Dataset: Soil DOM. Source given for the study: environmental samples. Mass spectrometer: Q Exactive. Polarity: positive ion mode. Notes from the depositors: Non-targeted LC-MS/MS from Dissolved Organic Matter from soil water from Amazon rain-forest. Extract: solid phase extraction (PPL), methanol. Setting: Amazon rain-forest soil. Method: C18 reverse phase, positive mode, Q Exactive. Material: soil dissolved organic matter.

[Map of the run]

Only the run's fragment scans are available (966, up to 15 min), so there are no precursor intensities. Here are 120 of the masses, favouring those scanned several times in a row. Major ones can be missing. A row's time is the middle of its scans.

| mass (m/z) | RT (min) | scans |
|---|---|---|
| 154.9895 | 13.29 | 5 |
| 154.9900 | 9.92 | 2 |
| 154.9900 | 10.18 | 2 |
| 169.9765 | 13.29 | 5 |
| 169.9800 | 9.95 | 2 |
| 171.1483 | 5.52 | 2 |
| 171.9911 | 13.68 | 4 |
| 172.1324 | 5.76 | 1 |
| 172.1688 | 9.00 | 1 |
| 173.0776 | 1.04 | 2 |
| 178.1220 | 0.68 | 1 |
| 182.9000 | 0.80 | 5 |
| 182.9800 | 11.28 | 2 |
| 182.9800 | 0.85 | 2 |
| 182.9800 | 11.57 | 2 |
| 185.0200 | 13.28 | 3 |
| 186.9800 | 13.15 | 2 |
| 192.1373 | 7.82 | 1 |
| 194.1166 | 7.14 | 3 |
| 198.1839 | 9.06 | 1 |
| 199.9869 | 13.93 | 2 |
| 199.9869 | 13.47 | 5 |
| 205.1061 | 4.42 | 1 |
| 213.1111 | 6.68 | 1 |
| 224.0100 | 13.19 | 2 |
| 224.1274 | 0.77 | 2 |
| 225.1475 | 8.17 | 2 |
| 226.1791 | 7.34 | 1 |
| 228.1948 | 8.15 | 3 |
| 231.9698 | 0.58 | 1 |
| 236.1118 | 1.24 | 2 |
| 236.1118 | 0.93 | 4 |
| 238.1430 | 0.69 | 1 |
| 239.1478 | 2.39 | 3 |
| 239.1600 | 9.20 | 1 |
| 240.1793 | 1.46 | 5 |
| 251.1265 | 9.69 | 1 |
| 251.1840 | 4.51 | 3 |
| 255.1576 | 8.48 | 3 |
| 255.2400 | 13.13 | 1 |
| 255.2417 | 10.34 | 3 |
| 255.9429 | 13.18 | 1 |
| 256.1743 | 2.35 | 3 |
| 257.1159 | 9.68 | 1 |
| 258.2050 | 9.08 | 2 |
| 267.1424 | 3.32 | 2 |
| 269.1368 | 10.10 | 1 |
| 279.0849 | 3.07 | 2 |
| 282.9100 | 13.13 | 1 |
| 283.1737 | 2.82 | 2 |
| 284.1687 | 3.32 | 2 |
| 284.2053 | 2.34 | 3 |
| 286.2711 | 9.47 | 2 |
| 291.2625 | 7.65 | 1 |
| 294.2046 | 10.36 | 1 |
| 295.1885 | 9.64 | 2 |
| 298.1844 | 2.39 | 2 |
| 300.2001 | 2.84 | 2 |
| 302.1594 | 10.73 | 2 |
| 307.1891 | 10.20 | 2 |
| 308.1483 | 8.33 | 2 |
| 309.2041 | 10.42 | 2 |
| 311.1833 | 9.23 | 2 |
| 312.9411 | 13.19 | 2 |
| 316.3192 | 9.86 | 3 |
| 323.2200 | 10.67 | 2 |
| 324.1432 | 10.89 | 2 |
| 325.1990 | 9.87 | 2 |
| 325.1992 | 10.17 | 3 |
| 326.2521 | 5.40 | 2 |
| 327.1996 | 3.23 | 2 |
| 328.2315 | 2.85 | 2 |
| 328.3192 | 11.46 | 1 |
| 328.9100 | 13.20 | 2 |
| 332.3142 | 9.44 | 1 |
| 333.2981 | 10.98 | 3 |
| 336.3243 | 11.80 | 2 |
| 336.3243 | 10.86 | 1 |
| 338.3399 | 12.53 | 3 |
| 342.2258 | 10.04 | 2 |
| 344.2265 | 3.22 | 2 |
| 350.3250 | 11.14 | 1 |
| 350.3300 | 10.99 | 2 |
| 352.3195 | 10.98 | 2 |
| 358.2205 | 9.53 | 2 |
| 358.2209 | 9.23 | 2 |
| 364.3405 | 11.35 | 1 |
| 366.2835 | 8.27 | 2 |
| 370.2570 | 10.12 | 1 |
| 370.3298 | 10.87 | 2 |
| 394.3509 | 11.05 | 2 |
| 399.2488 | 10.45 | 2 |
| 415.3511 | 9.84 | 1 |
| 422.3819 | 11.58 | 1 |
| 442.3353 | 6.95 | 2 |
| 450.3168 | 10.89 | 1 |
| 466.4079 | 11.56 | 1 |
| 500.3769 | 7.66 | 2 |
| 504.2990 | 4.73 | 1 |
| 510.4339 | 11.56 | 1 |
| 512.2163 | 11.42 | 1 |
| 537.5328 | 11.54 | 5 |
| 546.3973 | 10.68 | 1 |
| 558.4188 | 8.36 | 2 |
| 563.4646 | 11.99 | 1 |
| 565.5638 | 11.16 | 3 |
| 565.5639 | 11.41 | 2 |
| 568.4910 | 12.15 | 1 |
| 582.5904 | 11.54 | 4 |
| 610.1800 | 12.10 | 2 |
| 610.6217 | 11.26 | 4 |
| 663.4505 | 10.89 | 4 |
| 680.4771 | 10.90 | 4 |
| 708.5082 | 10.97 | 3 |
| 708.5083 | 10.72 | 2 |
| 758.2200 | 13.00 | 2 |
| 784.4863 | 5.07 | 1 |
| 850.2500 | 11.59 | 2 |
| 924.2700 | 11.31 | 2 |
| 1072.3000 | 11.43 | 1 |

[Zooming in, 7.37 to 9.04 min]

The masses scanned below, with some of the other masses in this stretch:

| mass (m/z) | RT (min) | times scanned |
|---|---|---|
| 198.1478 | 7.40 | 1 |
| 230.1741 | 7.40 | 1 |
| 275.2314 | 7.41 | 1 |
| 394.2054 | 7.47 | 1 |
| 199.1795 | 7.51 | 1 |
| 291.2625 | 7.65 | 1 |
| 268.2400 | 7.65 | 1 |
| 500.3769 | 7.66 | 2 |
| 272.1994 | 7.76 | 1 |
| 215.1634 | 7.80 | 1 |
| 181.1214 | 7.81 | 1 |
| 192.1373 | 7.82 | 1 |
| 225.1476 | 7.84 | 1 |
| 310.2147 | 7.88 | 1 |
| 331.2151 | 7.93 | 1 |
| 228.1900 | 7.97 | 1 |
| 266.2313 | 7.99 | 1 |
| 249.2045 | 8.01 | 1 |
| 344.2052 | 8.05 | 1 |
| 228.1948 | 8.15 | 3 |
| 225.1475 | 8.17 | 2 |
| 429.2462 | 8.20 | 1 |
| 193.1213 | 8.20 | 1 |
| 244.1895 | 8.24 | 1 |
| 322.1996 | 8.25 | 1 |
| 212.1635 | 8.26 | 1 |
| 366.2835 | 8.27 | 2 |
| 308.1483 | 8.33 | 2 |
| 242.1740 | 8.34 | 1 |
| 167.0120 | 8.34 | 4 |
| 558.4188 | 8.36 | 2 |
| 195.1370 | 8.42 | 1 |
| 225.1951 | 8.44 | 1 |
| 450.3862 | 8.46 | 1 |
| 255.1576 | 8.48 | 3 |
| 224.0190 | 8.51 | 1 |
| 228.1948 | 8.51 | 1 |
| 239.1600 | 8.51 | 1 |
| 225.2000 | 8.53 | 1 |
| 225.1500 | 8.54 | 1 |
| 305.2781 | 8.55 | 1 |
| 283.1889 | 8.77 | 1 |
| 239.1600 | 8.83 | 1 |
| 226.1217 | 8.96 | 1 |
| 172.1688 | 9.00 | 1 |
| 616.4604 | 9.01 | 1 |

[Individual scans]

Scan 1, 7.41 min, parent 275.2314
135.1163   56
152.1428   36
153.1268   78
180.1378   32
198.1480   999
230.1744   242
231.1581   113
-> Tentative composition C14H31N2O3+.
Peak assignments:
230.1744 = C12H24NO3+ (C2H7N lost)
198.1480 = C11H20NO2+
135.1163 = C10H15+

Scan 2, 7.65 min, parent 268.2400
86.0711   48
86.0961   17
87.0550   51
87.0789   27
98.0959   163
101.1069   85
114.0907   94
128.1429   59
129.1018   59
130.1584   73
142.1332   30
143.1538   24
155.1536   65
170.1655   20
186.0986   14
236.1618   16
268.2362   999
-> Low-mass fragments fit 87.0550 C3H7N2O+, 86.0961 C5H12N+, 86.0711 C3H8N3+.

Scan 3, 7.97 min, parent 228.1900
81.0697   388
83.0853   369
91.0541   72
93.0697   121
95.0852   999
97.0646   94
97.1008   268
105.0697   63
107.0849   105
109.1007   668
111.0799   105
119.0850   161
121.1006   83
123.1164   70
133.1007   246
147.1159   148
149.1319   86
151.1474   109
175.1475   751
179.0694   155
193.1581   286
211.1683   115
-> No confident match or formula.

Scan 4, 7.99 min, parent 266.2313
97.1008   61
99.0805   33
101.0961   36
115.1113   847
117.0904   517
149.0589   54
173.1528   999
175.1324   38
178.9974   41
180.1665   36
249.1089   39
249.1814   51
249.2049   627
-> Likely Tri(propylene glycol) butyl ether, CCCCOCC(C)OCC(C)OCC(C)O (C13H28O4, [M+NH4]+).
Peak assignments:
249.2049 = C13H29O4+ (NH3 lost)
173.1528 = C10H21O2+ (piece *C(C)COC(C)COCCCC)
117.0904 = C6H13O2+ (piece *CC(C)OCC(C)O)
115.1113 = C7H15O+ (piece *C(C)COCCCC)
97.1008 = C7H13+
Structure candidates for C13H28O4 [M+NH4]+, most likely first:
71% Tri(propylene glycol) butyl ether, CCCCOCC(C)OCC(C)OCC(C)O
8% 3-[3-(3-butoxypropoxy)propoxy]propan-1-ol, CCCCOCCCOCCCOCCCO
21% other

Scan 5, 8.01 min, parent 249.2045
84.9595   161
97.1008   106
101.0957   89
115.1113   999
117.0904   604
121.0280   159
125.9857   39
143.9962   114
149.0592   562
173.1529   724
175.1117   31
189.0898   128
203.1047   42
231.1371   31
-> Appears at about the same time as scan 4, and the two masses fit one molecule, C13H28O4, as [M+NH4]+ there and [M+H]+ here. The ion is then C13H29O4+.
Peak assignments:
173.1529 = C10H21O2+ (C3H8O2 lost)
117.0904 = C6H13O2+ (C7H16O2 lost)
115.1113 = C7H15O+ (C6H14O3 lost)
101.0957 = C6H13O+ (C7H16O3 lost)
97.1008 = C7H13+

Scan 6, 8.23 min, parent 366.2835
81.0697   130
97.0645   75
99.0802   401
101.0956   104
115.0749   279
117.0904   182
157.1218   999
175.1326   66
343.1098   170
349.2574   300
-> Likely formula C18H36O6 ([M+NH4]+, ion C18H40NO6+).
Peak assignments:
349.2574 = C18H37O6+ (NH3 lost)
175.1326 = C9H19O3+ (C9H21NO3 lost)
157.1218 = C9H17O2+
117.0904 = C6H13O2+
115.0749 = C6H11O2+
101.0956 = C6H13O+
99.0802 = C6H11O+
97.0645 = C6H9O+
81.0697 = C6H9+
Structure candidates for C18H36O6 [M+NH4]+, most likely first:
17% C=CCOCC(C)OCC(C)OCC(C)OCC(C)OCC(C)O
11% CC1COC(C)COC(C)COC(C)COC(C)COC(C)CO1
7% 1,5,9,13,17,21-hexaoxacyclotetracosane, C1COCCCOCCCOCCCOCCCOCCCOC1
4% C=CCOC(C)COC(C)COC(C)COC(C)COC(C)CO
61% other

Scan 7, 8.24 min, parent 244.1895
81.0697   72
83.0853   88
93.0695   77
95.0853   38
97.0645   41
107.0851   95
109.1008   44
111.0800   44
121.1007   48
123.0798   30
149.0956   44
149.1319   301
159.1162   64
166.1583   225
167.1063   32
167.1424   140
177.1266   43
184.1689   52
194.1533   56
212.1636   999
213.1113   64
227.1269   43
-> Likely formula C13H25NO3 ([M+H]+, ion C13H26NO3+).
Peak assignments:
212.1636 = C12H22NO2+ (CH4O lost)
194.1533 = C12H20NO+
184.1689 = C11H22NO+ (C2H4O2 lost)
177.1266 = C12H17O+
167.1424 = C11H19O+ (C2H7NO2 lost)
166.1583 = C11H20N+ (C2H6O3 lost)
159.1162 = C12H15+
149.1319 = C11H17+
149.0956 = C10H13O+
121.1007 = C9H13+
111.0800 = C7H11O+ (C6H15NO2 lost)
109.1008 = C8H13+ (C5H13NO3 lost)
107.0851 = C8H11+
97.0645 = C6H9O+ (C7H17NO2 lost)
93.0695 = C7H9+
83.0853 = C6H11+ (C7H15NO3 lost)
81.0697 = C6H9+ (C7H17NO3 lost)

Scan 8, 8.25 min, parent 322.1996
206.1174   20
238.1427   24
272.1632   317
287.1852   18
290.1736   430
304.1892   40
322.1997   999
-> Ion formula C18H28NO4+; adduct and structure open.
Peak assignments:
322.1997 = C18H28NO4+ (precursor)
304.1892 = C18H26NO3+ (H2O lost)
290.1736 = C17H24NO3+ (CH4O lost)
272.1632 = C17H22NO2+
238.1427 = C13H20NO3+ (C5H8O lost)
206.1174 = C12H16NO2+ (C6H12O2 lost)
Structure candidates for C18H27NO4 [M+H]+, most likely first:
11% CCCC(=C1C(=O)CC(C)(C)C(C(=O)OC)C1=O)N1CCCC1
4% CCCC(=O)C1=C(N2CCCC2)CC(C)(C)C(C(=O)OC)C1=O
85% other

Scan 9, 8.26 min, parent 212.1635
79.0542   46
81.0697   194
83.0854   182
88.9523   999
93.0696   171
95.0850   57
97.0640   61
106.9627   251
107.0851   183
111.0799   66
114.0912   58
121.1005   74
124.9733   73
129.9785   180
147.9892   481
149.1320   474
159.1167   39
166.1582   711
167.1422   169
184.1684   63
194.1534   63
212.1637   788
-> Ion formula C12H22NO2+; adduct and structure open. A better scan would help confirm this.
Peak assignments:
212.1637 = C12H22NO2+ (precursor)
194.1534 = C12H20NO+ (H2O lost)
184.1684 = C11H22NO+ (CO lost)
167.1422 = C11H19O+ (CH3NO lost)
166.1582 = C11H20N+ (CH2O2 lost)
149.1320 = C11H17+ (CH5NO2 lost)
121.1005 = C9H13+ (C3H9NO2 lost)
114.0912 = C6H12NO+ (C6H10O lost)
111.0799 = C7H11O+ (C5H11NO lost)
107.0851 = C8H11+ (C4H11NO2 lost)
97.0640 = C6H9O+ (C6H13NO lost)
95.0850 = C7H11+ (C5H11NO2 lost)
93.0696 = C7H9+ (C5H13NO2 lost)
83.0854 = C6H11+ (C6H11NO2 lost)
81.0697 = C6H9+ (C6H13NO2 lost)
79.0542 = C6H7+ (C6H15NO2 lost)

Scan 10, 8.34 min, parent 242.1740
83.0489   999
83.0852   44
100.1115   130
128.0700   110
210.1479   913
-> Ion formula C13H24NO3+; adduct and structure open.
Peak assignments:
210.1479 = C12H20NO2+ (CH4O lost)
128.0700 = C6H10NO2+ (C7H14O lost)
100.1115 = C6H14N+ (C7H10O3 lost)
83.0852 = C6H11+ (C7H13NO3 lost)
83.0489 = C5H7O+ (C8H17NO2 lost)

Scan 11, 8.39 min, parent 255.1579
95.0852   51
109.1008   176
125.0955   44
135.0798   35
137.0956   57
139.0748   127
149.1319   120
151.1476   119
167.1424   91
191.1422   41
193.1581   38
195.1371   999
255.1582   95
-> Ion formula C14H23O4+; adduct and structure open.
Peak assignments:
255.1582 = C14H23O4+ (precursor)
195.1371 = C12H19O2+ (C2H4O2 lost)
191.1422 = C13H19O+ (CH2O2 + H2O lost)
167.1424 = C11H19O+ (C3H4O3 lost)
151.1476 = C11H19+ (C3H4O4 lost)
149.1319 = C11H17+ (C3H6O4 lost)
139.0748 = C8H11O2+ (C6H12O2 lost)
137.0956 = C9H13O+ (C5H10O3 lost)
125.0955 = C8H13O+ (C6H10O3 lost)
109.1008 = C8H13+ (C6H10O4 lost)
95.0852 = C7H11+ (C7H12O4 lost)

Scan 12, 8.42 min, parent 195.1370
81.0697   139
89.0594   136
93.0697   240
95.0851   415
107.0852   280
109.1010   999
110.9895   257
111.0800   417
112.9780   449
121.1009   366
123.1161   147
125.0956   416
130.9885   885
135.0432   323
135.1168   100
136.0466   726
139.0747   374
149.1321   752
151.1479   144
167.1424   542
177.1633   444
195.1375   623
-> Ion formula C12H19O2+; adduct and structure open.
Peak assignments:
195.1375 = C12H19O2+ (precursor)
167.1424 = C11H19O+ (CO lost)
151.1479 = C11H19+ (CO2 lost)
149.1321 = C11H17+ (CH2O2 lost)
139.0747 = C8H11O2+ (C4H8 lost)
135.1168 = C10H15+ (C2H4O2 lost)
125.0956 = C8H13O+ (C4H6O lost)
123.1161 = C9H15+ (C3H4O2 lost)
121.1009 = C9H13+ (C3H6O2 lost)
111.0800 = C7H11O+ (C5H8O lost)
109.1010 = C8H13+ (C4H6O2 lost)
107.0852 = C8H11+ (C4H8O2 lost)
95.0851 = C7H11+ (C5H8O2 lost)
93.0697 = C7H9+ (C5H10O2 lost)
81.0697 = C6H9+ (C6H10O2 lost)

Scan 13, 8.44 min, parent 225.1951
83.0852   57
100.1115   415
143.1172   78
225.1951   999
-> Best structure, with high confidence: Dicyclohexylurea, O=C(NC1CCCCC1)NC1CCCCC1 (C13H24N2O, [M+H]+).
Peak assignments:
225.1951 = C13H25N2O+ (precursor)
143.1172 = C7H15N2O+ (piece *NC(=O)NC1CCCCC1)
100.1115 = C6H14N+ (piece *NC1CCCCC1)
83.0852 = C6H11+ (piece *C1CCCCC1)
Structure candidates for C13H24N2O [M+H]+, most likely first:
98% Dicyclohexylurea, O=C(NC1CCCCC1)NC1CCCCC1
2% other

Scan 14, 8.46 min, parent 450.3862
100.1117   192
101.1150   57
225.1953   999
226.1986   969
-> Tentative composition C26H49N4O2+. What was isolated is the M+1 isotope of that ion.

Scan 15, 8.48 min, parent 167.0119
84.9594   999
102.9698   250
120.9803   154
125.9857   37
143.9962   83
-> Likely inorganic or metal-containing ion.

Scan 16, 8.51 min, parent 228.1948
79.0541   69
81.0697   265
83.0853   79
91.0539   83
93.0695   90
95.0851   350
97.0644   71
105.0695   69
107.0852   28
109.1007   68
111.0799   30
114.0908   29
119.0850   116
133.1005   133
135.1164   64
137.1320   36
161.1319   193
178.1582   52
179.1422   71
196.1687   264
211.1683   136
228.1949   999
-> Ion formula C13H26NO2+; adduct and structure open.
Peak assignments:
228.1949 = C13H26NO2+ (precursor)
211.1683 = C13H23O2+ (NH3 lost)
196.1687 = C12H22NO+ (CH4O lost)
179.1422 = C12H19O+
178.1582 = C12H20N+
161.1319 = C12H17+
137.1320 = C10H17+ (C3H9NO2 lost)
135.1164 = C10H15+
133.1005 = C10H13+
119.0850 = C9H11+
114.0908 = C6H12NO+ (C7H14O lost)
111.0799 = C7H11O+ (C6H15NO lost)
109.1007 = C8H13+ (C5H13NO2 lost)
107.0852 = C8H11+
105.0695 = C8H9+
97.0644 = C6H9O+ (C7H17NO lost)
95.0851 = C7H11+ (C6H15NO2 lost)
93.0695 = C7H9+
91.0539 = C7H7+
83.0853 = C6H11+ (C7H15NO2 lost)
81.0697 = C6H9+ (C7H17NO2 lost)
79.0541 = C6H7+

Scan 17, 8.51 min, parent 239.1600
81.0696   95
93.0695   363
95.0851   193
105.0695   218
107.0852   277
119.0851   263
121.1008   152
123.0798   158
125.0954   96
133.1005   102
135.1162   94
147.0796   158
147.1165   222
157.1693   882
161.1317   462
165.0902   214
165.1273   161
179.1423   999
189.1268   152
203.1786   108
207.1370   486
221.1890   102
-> Ion formula C14H23O3+; adduct and structure open.
Peak assignments:
207.1370 = C13H19O2+ (CH4O lost)
189.1268 = C13H17O+
179.1423 = C12H19O+ (C2H4O2 lost)
165.1273 = C11H17O+ (C3H6O2 lost)
165.0902 = C10H13O2+ (C4H10O lost)
161.1317 = C12H17+ (C2H6O3 lost)
147.1165 = C11H15+ (C3H8O3 lost)
135.1162 = C10H15+ (C4H8O3 lost)
133.1005 = C10H13+ (C4H10O3 lost)
125.0954 = C8H13O+ (C6H10O2 lost)
123.0798 = C8H11O+ (C6H12O2 lost)
121.1008 = C9H13+ (C5H10O3 lost)
119.0851 = C9H11+ (C5H12O3 lost)
107.0852 = C8H11+ (C6H12O3 lost)
105.0695 = C8H9+ (C6H14O3 lost)
95.0851 = C7H11+ (C7H12O3 lost)
93.0695 = C7H9+ (C7H14O3 lost)
81.0696 = C6H9+ (C8H14O3 lost)

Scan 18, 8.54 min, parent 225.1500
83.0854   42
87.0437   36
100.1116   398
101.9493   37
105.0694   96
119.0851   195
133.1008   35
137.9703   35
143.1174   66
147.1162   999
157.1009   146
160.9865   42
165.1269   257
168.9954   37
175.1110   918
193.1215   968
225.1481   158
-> Low-mass fragments fit 157.1009 C12H13+, 147.1162 C11H15+, 119.0851 C9H11+, 105.0694 C8H9+.

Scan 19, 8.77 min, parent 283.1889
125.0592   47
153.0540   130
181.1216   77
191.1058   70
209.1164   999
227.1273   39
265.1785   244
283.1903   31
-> Likely formula C16H26O4 ([M+H]+, ion C16H27O4+).
Peak assignments:
283.1903 = C16H27O4+ (precursor)
265.1785 = C16H25O3+ (H2O lost)
209.1164 = C12H17O3+ (C4H10O lost)
181.1216 = C11H17O2+ (C5H10O2 lost)
153.0540 = C8H9O3+ (C8H18O lost)
125.0592 = C7H9O2+ (C9H18O2 lost)

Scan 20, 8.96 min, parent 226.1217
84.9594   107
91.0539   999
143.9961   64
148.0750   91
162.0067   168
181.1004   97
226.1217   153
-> Tentative composition C15H16NO+.
Peak assignments:
226.1217 = C15H16NO+ (precursor)
181.1004 = C14H13+ (CH3NO lost)
148.0750 = C9H10NO+ (C6H6 lost)
91.0539 = C7H7+ (C8H9NO lost)

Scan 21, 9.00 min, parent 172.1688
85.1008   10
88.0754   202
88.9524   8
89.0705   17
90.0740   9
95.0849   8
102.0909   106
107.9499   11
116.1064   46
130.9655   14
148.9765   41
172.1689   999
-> Likely formula C10H21NO ([M+H]+, ion C10H22NO+).
Peak assignments:
172.1689 = C10H22NO+ (precursor)
116.1064 = C6H14NO+ (C4H8 lost)
102.0909 = C5H12NO+ (C5H10 lost)
88.0754 = C4H10NO+ (C6H12 lost)
85.1008 = C6H13+ (C4H9NO lost)
Structure candidates for C10H21NO [M+H]+, most likely first:
12% Decanamide, CCCCCCCCCC(N)=O
7% N,N-Dimethyloctanamide, CCCCCCCC(=O)N(C)C
81% other

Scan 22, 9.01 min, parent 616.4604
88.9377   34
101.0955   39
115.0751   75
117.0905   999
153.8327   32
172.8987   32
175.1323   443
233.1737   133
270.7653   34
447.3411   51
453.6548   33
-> PPG (10), CC(O)COC(C)COC(C)COC(C)COC(C)COC(C)COC(C)COC(C)COC(C)COC(C)CO or a close isomer (C30H62O11, [M+NH4]+). Likely class: Organooxygen compounds.
Peak assignments:
233.1737 = C12H25O4+
175.1323 = C9H19O3+
117.0905 = C6H13O2+
115.0751 = C6H11O2+
Structure candidates for C30H62O11 [M+NH4]+, most likely first:
47% PPG (10), CC(O)COC(C)COC(C)COC(C)COC(C)COC(C)COC(C)COC(C)COC(C)COC(C)CO
10% CC(O)COC(C)COC(C)COC(C)COC(C)COCC(C)OCC(C)OCC(C)OCC(C)OCC(C)O
43% other

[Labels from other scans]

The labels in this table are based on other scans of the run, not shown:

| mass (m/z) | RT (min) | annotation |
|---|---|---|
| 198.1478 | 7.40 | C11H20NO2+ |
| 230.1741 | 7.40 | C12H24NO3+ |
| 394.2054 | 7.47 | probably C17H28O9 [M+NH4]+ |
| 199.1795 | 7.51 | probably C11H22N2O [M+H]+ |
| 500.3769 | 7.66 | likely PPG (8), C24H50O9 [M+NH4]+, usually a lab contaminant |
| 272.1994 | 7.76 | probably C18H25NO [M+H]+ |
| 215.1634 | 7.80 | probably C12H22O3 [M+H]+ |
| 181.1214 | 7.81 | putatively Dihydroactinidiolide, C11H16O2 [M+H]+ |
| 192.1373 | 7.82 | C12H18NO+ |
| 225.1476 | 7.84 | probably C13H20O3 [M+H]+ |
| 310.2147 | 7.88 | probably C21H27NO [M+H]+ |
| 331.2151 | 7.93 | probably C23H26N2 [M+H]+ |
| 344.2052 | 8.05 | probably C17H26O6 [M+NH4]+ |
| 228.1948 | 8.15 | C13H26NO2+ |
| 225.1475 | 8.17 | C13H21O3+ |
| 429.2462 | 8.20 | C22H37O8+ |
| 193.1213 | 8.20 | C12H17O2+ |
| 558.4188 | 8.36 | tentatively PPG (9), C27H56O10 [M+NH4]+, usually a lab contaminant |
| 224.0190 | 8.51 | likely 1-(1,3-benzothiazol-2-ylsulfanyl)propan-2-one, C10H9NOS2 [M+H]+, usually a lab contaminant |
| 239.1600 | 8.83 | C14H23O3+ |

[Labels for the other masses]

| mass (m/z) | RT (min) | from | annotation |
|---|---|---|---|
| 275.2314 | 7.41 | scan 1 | tentatively C14H31N2O3+ |
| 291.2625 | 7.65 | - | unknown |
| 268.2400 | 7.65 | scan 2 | unknown |
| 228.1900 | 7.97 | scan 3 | unknown |
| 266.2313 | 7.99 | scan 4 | likely Tri(propylene glycol) butyl ether, C13H28O4 [M+NH4]+, usually a lab contaminant |
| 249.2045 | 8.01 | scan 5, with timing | probably [M+H]+ of the molecule that gives 266.2313 (likely Tri(propylene glycol) butyl ether), usually a lab contaminant |
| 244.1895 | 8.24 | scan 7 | probably C13H25NO3 [M+H]+ |
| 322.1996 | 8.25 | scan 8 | C18H28NO4+ |
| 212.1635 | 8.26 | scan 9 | probably C12H22NO2+ |
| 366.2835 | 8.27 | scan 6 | probably C18H36O6 [M+NH4]+ |
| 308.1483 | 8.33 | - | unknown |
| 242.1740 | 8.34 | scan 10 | C13H24NO3+ |
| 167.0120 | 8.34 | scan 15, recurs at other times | probably an inorganic or metal-containing ion (perhaps background, or a peak's tail) |
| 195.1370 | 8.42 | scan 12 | C12H19O2+ |
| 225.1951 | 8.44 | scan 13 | Dicyclohexylurea, C13H24N2O [M+H]+, usually a lab contaminant |
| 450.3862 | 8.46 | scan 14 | perhaps an isotope peak of C26H49N4O2+ |
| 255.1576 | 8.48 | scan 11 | C14H23O4+ |
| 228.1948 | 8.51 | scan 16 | C13H26NO2+ |
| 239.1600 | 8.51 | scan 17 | C14H23O3+ |
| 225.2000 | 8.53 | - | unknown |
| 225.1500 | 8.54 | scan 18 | unknown |
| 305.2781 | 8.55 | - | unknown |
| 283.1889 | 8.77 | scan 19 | probably C16H26O4 [M+H]+ |
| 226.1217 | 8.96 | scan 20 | tentatively C15H16NO+ |
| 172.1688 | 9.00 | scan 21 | probably C10H21NO [M+H]+ |
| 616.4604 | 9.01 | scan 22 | PPG (10) or an isomer, C30H62O11 [M+NH4]+, usually a lab contaminant |

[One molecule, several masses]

- At 7.99 min, 2 masses probably come from one molecule, likely Tri(propylene glycol) butyl ether (C13H28O4), usually a lab contaminant: 266.2313 [M+NH4]+ and 249.2045 [M+H]+.